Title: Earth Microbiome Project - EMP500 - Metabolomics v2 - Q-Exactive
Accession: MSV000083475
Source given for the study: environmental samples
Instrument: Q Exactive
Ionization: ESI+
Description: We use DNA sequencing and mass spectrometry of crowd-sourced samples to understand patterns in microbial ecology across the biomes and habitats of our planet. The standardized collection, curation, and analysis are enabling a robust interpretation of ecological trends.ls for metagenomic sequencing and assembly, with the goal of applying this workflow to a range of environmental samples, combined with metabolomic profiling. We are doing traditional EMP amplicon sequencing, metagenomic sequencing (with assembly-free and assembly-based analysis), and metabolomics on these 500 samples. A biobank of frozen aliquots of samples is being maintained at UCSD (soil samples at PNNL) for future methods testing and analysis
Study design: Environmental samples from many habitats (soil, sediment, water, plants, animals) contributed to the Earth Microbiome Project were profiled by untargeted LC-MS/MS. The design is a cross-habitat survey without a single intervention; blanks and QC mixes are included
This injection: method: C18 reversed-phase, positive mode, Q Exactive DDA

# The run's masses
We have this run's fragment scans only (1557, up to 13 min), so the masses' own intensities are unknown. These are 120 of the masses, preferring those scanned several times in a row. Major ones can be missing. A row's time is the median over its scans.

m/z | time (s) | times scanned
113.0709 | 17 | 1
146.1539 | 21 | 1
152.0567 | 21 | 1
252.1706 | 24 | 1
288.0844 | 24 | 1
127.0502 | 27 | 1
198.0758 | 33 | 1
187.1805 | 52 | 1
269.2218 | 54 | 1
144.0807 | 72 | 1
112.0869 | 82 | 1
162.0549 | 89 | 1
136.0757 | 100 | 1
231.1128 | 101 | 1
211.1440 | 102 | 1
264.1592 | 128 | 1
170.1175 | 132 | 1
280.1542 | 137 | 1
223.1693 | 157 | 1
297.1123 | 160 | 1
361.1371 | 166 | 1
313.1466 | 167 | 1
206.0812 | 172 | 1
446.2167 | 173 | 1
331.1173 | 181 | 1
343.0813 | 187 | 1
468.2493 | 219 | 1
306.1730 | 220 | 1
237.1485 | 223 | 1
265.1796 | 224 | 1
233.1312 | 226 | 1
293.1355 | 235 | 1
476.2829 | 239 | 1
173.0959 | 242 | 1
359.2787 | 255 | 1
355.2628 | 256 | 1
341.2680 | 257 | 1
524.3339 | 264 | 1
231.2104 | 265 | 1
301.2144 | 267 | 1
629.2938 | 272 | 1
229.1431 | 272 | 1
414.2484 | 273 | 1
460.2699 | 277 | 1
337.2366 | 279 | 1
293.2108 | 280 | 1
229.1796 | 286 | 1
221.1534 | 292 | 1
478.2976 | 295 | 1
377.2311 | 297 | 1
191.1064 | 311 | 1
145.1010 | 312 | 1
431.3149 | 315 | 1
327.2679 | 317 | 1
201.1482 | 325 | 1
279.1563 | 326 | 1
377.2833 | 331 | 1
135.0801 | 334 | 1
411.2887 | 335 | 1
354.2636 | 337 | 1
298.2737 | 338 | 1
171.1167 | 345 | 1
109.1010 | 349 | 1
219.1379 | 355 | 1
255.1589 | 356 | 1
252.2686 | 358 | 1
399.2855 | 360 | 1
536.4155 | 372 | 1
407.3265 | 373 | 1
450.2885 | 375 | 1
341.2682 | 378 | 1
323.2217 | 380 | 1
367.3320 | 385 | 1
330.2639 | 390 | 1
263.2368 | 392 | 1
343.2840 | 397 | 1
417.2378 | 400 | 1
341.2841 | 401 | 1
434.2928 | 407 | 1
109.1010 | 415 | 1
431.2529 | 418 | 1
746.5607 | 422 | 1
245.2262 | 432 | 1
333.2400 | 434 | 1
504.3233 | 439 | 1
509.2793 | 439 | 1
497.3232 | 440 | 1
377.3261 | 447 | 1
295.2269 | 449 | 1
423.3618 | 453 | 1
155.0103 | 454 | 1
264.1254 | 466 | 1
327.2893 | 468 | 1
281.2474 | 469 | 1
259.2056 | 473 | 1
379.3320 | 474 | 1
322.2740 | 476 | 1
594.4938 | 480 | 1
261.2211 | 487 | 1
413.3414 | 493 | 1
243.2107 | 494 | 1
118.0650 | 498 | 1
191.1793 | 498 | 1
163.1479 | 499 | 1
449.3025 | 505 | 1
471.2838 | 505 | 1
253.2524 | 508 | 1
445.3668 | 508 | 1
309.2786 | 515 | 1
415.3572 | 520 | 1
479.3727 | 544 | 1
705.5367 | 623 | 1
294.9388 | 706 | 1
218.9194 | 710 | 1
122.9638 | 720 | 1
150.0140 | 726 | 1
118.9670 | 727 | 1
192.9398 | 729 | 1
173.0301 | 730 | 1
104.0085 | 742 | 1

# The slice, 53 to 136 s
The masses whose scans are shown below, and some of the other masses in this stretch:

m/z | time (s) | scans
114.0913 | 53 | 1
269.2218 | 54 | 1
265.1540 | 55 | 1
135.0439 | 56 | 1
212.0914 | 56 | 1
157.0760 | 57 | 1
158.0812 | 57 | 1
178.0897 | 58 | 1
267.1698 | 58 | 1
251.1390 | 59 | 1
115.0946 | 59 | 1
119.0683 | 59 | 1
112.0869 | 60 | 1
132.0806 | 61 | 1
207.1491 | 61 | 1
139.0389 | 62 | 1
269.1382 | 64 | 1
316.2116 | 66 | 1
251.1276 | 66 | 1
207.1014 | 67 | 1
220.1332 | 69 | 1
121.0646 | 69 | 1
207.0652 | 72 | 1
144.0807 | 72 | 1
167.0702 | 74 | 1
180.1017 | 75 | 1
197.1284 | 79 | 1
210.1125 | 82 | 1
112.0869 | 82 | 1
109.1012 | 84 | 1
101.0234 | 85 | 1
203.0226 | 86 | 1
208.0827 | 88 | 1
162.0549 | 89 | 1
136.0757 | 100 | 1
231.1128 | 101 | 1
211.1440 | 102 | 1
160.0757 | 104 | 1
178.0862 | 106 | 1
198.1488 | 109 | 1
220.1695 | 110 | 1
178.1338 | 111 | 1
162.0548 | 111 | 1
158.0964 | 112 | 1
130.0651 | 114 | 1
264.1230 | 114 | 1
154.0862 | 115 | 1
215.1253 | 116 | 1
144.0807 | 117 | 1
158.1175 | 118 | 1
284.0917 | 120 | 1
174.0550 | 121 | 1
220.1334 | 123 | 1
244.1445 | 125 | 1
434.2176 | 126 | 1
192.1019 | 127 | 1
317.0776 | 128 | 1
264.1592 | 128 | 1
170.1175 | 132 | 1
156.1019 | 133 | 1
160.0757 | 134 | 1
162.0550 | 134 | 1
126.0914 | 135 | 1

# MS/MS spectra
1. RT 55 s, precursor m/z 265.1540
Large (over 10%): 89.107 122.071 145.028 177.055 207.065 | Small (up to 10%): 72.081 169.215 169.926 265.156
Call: [M+H]+ of C14H20N2O3; best candidate, uncertain: Feruloylputrescine, COc1cc(C=CC(=O)NCCCCN)ccc1O.
Chance of each structure for C14H20N2O3 [M+H]+: 61% Feruloylputrescine, COc1cc(C=CC(=O)NCCCCN)ccc1O; 4% 4,4-diamino-1-(4-hydroxy-3-methoxyphenyl)hept-1-en-3-one, CCCC(N)(N)C(=O)C=Cc1ccc(O)c(OC)c1; 35% not listed
Assigned peaks: 265.156 C14H21N2O3+ precursor; 177.055 C10H9O3+ (C4H12N2 lost); 145.028 C9H5O2+; 89.107 C4H13N2+; 72.081 C4H10N+

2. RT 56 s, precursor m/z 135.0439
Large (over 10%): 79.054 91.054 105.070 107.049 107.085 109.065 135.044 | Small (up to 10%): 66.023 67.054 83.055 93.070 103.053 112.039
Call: Composition C8H7O2+; not identified further.
Assigned peaks: 135.044 C8H7O2+ precursor; 107.049 C7H7O+ (CO lost); 91.054 C7H7+ (CO2 lost); 79.054 C6H7+ (C2O2 lost)

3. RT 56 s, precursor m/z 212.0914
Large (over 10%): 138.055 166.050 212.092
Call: Composition C10H14NO4+; not identified further. A better scan would help confirm this.
Assigned peaks: 212.092 C10H14NO4+ precursor; 166.050 C8H8NO3+ (C2H6O lost); 138.055 C7H8NO2+ (C3H6O2 lost)

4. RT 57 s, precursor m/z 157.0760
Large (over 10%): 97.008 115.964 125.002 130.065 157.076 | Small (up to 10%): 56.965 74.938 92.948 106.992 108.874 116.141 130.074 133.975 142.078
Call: Tentative composition C10H9N2+.

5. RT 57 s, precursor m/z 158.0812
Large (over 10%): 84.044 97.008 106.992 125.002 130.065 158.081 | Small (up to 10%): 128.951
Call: Composition C7H12NO3+; not identified further. A better scan would help confirm this. Much of the strong signal is not assigned to this ion.

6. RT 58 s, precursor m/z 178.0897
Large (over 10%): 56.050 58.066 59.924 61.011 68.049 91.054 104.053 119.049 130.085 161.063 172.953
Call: [M+H]+ of C7H15NO2S, probably Methionine ethyl ester, CCOC(=O)C(N)CCSC.
Chance of each structure for C7H15NO2S [M+H]+: 83% Methionine ethyl ester, CCOC(=O)C(N)CCSC; 17% not listed
Assigned peaks: 161.063 C7H13O2S+ (NH3 lost); 104.053 C4H10NS+ (piece *C(N)CCSC); 91.054 C7H7+; 68.049 C4H6N+; 61.011 C2H5S+; 58.066 C3H8N+; 56.050 C3H6N+

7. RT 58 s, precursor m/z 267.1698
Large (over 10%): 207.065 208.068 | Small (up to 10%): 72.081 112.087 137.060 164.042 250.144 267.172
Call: Composition C14H23N2O3+; not identified further. A better scan would help confirm this. Much of the strong signal is not assigned to this ion.

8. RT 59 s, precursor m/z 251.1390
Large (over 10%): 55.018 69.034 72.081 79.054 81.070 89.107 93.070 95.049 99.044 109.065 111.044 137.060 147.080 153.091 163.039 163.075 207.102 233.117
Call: [M+H]+ of C13H18N2O3; best candidate, uncertain: Caffeoyl putrescin, NCCCCNC(=O)C=Cc1ccc(O)c(O)c1.
Chance of each structure for C13H18N2O3 [M+H]+: 57% Caffeoyl putrescin, NCCCCNC(=O)C=Cc1ccc(O)c(O)c1; 8% 4,4-diamino-1-(3,4-dihydroxyphenyl)hept-1-en-3-one, CCCC(N)(N)C(=O)C=Cc1ccc(O)c(O)c1; 5% 4,7-diamino-1-(3,4-dihydroxyphenyl)hept-1-en-3-one, NCCCC(N)C(=O)C=Cc1ccc(O)c(O)c1; 4% N-(1-aminobutyl)-3-(3,4-dihydroxyphenyl)prop-2-enamide, CCCC(N)NC(=O)C=Cc1ccc(O)c(O)c1; 3% 6,6-diamino-1-(3,4-dihydroxyphenyl)-4-methylhex-1-en-3-one, CC(CC(N)N)C(=O)C=Cc1ccc(O)c(O)c1; 23% not listed
Assigned peaks: 207.102 C12H15O3+ (CH4N2 lost); 163.075 C10H11O2+ (C3H8N2O lost); 163.039 C9H7O3+ (C4H12N2 lost); 153.091 C9H13O2+ (C4H6N2O lost); 147.080 C10H11O+; 137.060 C8H9O2+; 111.044 C6H7O2+; 109.065 C7H9O+; 99.044 C5H7O2+; 95.049 C6H7O+; 93.070 C7H9+; 89.107 C4H13N2+; 81.070 C6H9+; 79.054 C6H7+; 72.081 C4H10N+; 69.034 C4H5O+; 55.018 C3H3O+

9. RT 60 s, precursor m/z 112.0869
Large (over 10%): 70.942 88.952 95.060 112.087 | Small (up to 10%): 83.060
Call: [M+H]+ of C5H9N3, probably Histamine, NCCc1c[nH]cn1.
Chance of each structure for C5H9N3 [M+H]+: 88% Histamine, NCCc1c[nH]cn1; 12% not listed
Assigned peaks: 112.087 C5H10N3+ precursor; 95.060 C5H7N2+ (NH3 lost); 83.060 C4H7N2+ (CH3N lost)

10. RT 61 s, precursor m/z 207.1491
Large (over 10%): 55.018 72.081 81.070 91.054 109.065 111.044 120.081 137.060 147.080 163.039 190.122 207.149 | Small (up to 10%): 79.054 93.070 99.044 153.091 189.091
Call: Ion C12H19N2O+, likely [M+H]+ of C12H18N2O; structure open.
Chance of each structure for C12H18N2O [M+H]+: 20% N-(4-aminobutyl)-2-phenylacetamide, NCCCCNC(=O)Cc1ccccc1 (in silico); 3% N-(4-aminobutyl)-4-methylbenzamide, Cc1ccc(C(=O)NCCCCN)cc1 (in silico); 77% not listed
Assigned peaks: 207.149 C12H19N2O+ precursor; 190.122 C12H16NO+ (NH3 lost); 147.080 C10H11O+ (C2H8N2 lost); 120.081 C8H10N+ (C4H9NO lost); 109.065 C7H9O+ (C5H10N2 lost); 93.070 C7H9+; 91.054 C7H7+; 81.070 C6H9+; 79.054 C6H7+; 72.081 C4H10N+; 55.018 C3H3O+

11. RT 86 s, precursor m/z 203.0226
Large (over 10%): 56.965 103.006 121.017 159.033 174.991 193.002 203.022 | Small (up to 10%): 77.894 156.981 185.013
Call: Mass differences fit H2O to 185.013, C2H4 to 174.991, CO2 to 159.033, C6H10O4 to 56.965.

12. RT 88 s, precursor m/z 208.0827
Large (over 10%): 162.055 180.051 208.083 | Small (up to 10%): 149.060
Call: Tentative composition C8H10N5O2+. A better scan would help confirm this.

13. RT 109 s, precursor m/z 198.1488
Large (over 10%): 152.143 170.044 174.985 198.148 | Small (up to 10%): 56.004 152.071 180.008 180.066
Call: Ion C11H20NO2+, likely [M+H]+ of C11H19NO2; structure open.

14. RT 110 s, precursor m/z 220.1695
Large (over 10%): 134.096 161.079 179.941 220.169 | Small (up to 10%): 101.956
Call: Ion C14H22NO+, likely [M+H]+ of C14H21NO; structure open.

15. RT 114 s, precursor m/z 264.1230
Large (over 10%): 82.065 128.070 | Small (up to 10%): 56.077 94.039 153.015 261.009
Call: Ion C14H18NO4+, likely [M+H]+ of C14H17NO4; structure open.
Assigned peaks: 128.070 C6H10NO2+; 82.065 C5H8N+

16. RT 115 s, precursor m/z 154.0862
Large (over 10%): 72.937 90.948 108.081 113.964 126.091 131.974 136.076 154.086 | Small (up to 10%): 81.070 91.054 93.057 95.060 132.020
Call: Composition C8H12NO2+; not identified further. A better scan would help confirm this. Much of the strong signal is not assigned to this ion.

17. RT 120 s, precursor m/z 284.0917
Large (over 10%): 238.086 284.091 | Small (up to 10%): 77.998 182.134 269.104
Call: Ion C16H14NO4+, likely [M+H]+ of C16H13NO4; structure open.
Assigned peaks: 284.091 C16H14NO4+ precursor; 238.086 C15H12NO2+ (CH2O2 lost); 77.998 C4NO+

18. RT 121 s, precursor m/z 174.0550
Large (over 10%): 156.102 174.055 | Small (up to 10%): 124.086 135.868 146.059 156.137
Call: Tentative composition C10H8NO2+.

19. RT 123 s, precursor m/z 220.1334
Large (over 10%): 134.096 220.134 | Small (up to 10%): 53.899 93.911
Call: Ion C13H18NO2+, likely [M+H]+ of C13H17NO2; structure open.
Assigned peaks: 220.134 C13H18NO2+ precursor; 134.096 C9H12N+ (C4H6O2 lost)

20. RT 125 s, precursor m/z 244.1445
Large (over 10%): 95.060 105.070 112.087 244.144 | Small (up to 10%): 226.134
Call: Ion C14H18N3O+, likely [M+H]+ of C14H17N3O; structure open.
Assigned peaks: 244.144 C14H18N3O+ precursor; 226.134 C14H16N3+ (H2O lost); 112.087 C5H10N3+; 105.070 C8H9+; 95.060 C5H7N2+

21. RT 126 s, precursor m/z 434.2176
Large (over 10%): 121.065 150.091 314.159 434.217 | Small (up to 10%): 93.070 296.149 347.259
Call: Ranked ion formulas (unconfirmed): C23H32NO7+, score 0.73. Under C23H32NO7+: assigned ions: 314.159 C15H24NO6+, 296.149 C15H22NO5+, 150.091 C9H12NO+, 121.065 C8H9O+, 93.070 C7H9+.

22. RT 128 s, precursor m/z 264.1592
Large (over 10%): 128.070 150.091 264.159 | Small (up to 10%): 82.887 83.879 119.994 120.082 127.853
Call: Ion C15H22NO3+, likely [M+H]+ of C15H21NO3; structure open.
Assigned peaks: 264.159 C15H22NO3+ precursor; 150.091 C9H12NO+; 128.070 C6H10NO2+; 120.082 C8H10N+

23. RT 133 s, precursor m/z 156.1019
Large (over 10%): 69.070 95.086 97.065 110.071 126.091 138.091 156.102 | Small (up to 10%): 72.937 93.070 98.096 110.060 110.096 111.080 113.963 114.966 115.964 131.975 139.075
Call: Ion C8H14NO2+, likely [M+H]+ of C8H13NO2; structure open.
Assigned peaks: 156.102 C8H14NO2+ precursor; 139.075 C8H11O2+ (NH3 lost); 138.091 C8H12NO+ (H2O lost); 126.091 C7H12NO+ (CH2O lost); 111.080 C7H11O+ (CH3NO lost); 110.096 C7H12N+ (CH2O2 lost); 110.060 C6H8NO+ (C2H6O lost); 98.096 C6H12N+ (C2H2O2 lost); 97.065 C6H9O+ (C2H5NO lost); 95.086 C7H11+ (CH3NO2 lost); 93.070 C7H9+ (CH5NO2 lost); 69.070 C5H9+ (C3H5NO2 lost)

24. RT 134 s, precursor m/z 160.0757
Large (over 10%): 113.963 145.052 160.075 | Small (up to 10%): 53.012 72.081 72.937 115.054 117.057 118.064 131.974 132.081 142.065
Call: Ion C10H10NO+, likely [M+H]+ of C10H9NO; structure open.
Assigned peaks: 160.075 C10H10NO+ precursor; 145.052 C9H7NO+•; 142.065 C10H8N+ (H2O lost); 132.081 C9H10N+ (CO lost); 118.064 C8H8N+ (C2H2O lost); 117.057 C8H7N+•; 115.054 C9H7+ (CH3NO lost)

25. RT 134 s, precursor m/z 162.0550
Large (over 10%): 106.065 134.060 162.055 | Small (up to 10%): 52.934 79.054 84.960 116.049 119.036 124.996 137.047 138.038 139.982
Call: Composition C9H8NO2+; not identified further.
Chance of each structure for C9H7NO2 [M+H]+: 41% 1-Methylisatin, CN1C(=O)C(=O)c2ccccc21; 3% Cn1c2occc2c2ccoc21; 56% not listed
Assigned peaks: 162.055 C9H8NO2+ precursor; 137.047 C7H7NO2+•; 134.060 C8H8NO+ (CO lost); 116.049 C8H6N+ (CH2O2 lost); 106.065 C7H8N+ (C2O2 lost); 79.054 C6H7+ (C3HNO2 lost)

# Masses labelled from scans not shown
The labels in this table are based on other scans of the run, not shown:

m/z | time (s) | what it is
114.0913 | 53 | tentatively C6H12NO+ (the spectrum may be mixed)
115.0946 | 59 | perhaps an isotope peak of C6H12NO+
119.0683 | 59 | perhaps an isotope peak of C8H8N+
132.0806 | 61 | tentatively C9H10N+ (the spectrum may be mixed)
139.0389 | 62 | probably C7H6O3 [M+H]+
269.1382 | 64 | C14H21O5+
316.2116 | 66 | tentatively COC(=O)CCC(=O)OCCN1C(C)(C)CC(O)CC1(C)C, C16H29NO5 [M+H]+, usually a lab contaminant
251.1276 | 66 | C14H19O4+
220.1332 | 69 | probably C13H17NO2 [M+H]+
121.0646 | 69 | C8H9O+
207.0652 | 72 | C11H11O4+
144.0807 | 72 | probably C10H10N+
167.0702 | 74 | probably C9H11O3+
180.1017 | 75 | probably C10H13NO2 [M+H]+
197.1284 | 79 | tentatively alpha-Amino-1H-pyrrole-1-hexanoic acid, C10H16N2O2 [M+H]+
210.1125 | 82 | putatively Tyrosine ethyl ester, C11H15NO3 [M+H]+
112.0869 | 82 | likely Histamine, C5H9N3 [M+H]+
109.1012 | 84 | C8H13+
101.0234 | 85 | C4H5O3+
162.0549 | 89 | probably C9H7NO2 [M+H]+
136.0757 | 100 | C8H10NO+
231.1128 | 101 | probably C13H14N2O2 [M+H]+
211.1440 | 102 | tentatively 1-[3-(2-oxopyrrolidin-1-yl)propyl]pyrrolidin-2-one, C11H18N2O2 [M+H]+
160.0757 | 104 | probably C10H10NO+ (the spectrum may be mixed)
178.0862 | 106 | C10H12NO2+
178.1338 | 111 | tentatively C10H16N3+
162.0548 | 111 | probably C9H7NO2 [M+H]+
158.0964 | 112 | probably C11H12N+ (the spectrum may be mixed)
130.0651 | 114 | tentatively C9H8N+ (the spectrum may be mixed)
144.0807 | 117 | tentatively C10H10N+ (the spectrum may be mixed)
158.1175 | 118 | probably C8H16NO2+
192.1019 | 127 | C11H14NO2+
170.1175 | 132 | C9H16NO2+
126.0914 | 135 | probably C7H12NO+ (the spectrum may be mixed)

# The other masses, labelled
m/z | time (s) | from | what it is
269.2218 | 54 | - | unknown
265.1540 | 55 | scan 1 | tentatively Feruloylputrescine, C14H20N2O3 [M+H]+
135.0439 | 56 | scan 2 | C8H7O2+
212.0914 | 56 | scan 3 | probably C10H14NO4+
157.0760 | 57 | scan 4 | tentatively C10H9N2+
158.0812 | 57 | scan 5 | probably C7H12NO3+ (the spectrum may be mixed)
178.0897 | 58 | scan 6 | likely Methionine ethyl ester, C7H15NO2S [M+H]+
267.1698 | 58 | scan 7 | probably C14H23N2O3+ (the spectrum may be mixed)
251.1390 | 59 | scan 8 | tentatively Caffeoyl putrescin, C13H18N2O3 [M+H]+
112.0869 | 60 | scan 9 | likely Histamine, C5H9N3 [M+H]+
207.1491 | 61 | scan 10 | probably C12H18N2O [M+H]+
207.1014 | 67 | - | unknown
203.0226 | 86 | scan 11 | unknown
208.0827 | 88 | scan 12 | tentatively C8H10N5O2+
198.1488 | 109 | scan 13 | probably C11H19NO2 [M+H]+
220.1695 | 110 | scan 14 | probably C14H21NO [M+H]+
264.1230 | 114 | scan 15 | probably C14H17NO4 [M+H]+
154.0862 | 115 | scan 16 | probably C8H12NO2+ (the spectrum may be mixed)
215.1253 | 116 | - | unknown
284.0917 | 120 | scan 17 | probably C16H13NO4 [M+H]+
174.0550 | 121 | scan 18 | tentatively C10H8NO2+
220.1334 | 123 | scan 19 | probably C13H17NO2 [M+H]+
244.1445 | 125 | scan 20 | probably C14H17N3O [M+H]+
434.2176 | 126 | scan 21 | unknown
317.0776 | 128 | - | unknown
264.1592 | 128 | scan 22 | probably C15H21NO3 [M+H]+
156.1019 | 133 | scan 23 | probably C8H13NO2 [M+H]+
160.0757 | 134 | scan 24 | probably C10H9NO [M+H]+
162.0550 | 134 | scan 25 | C9H8NO2+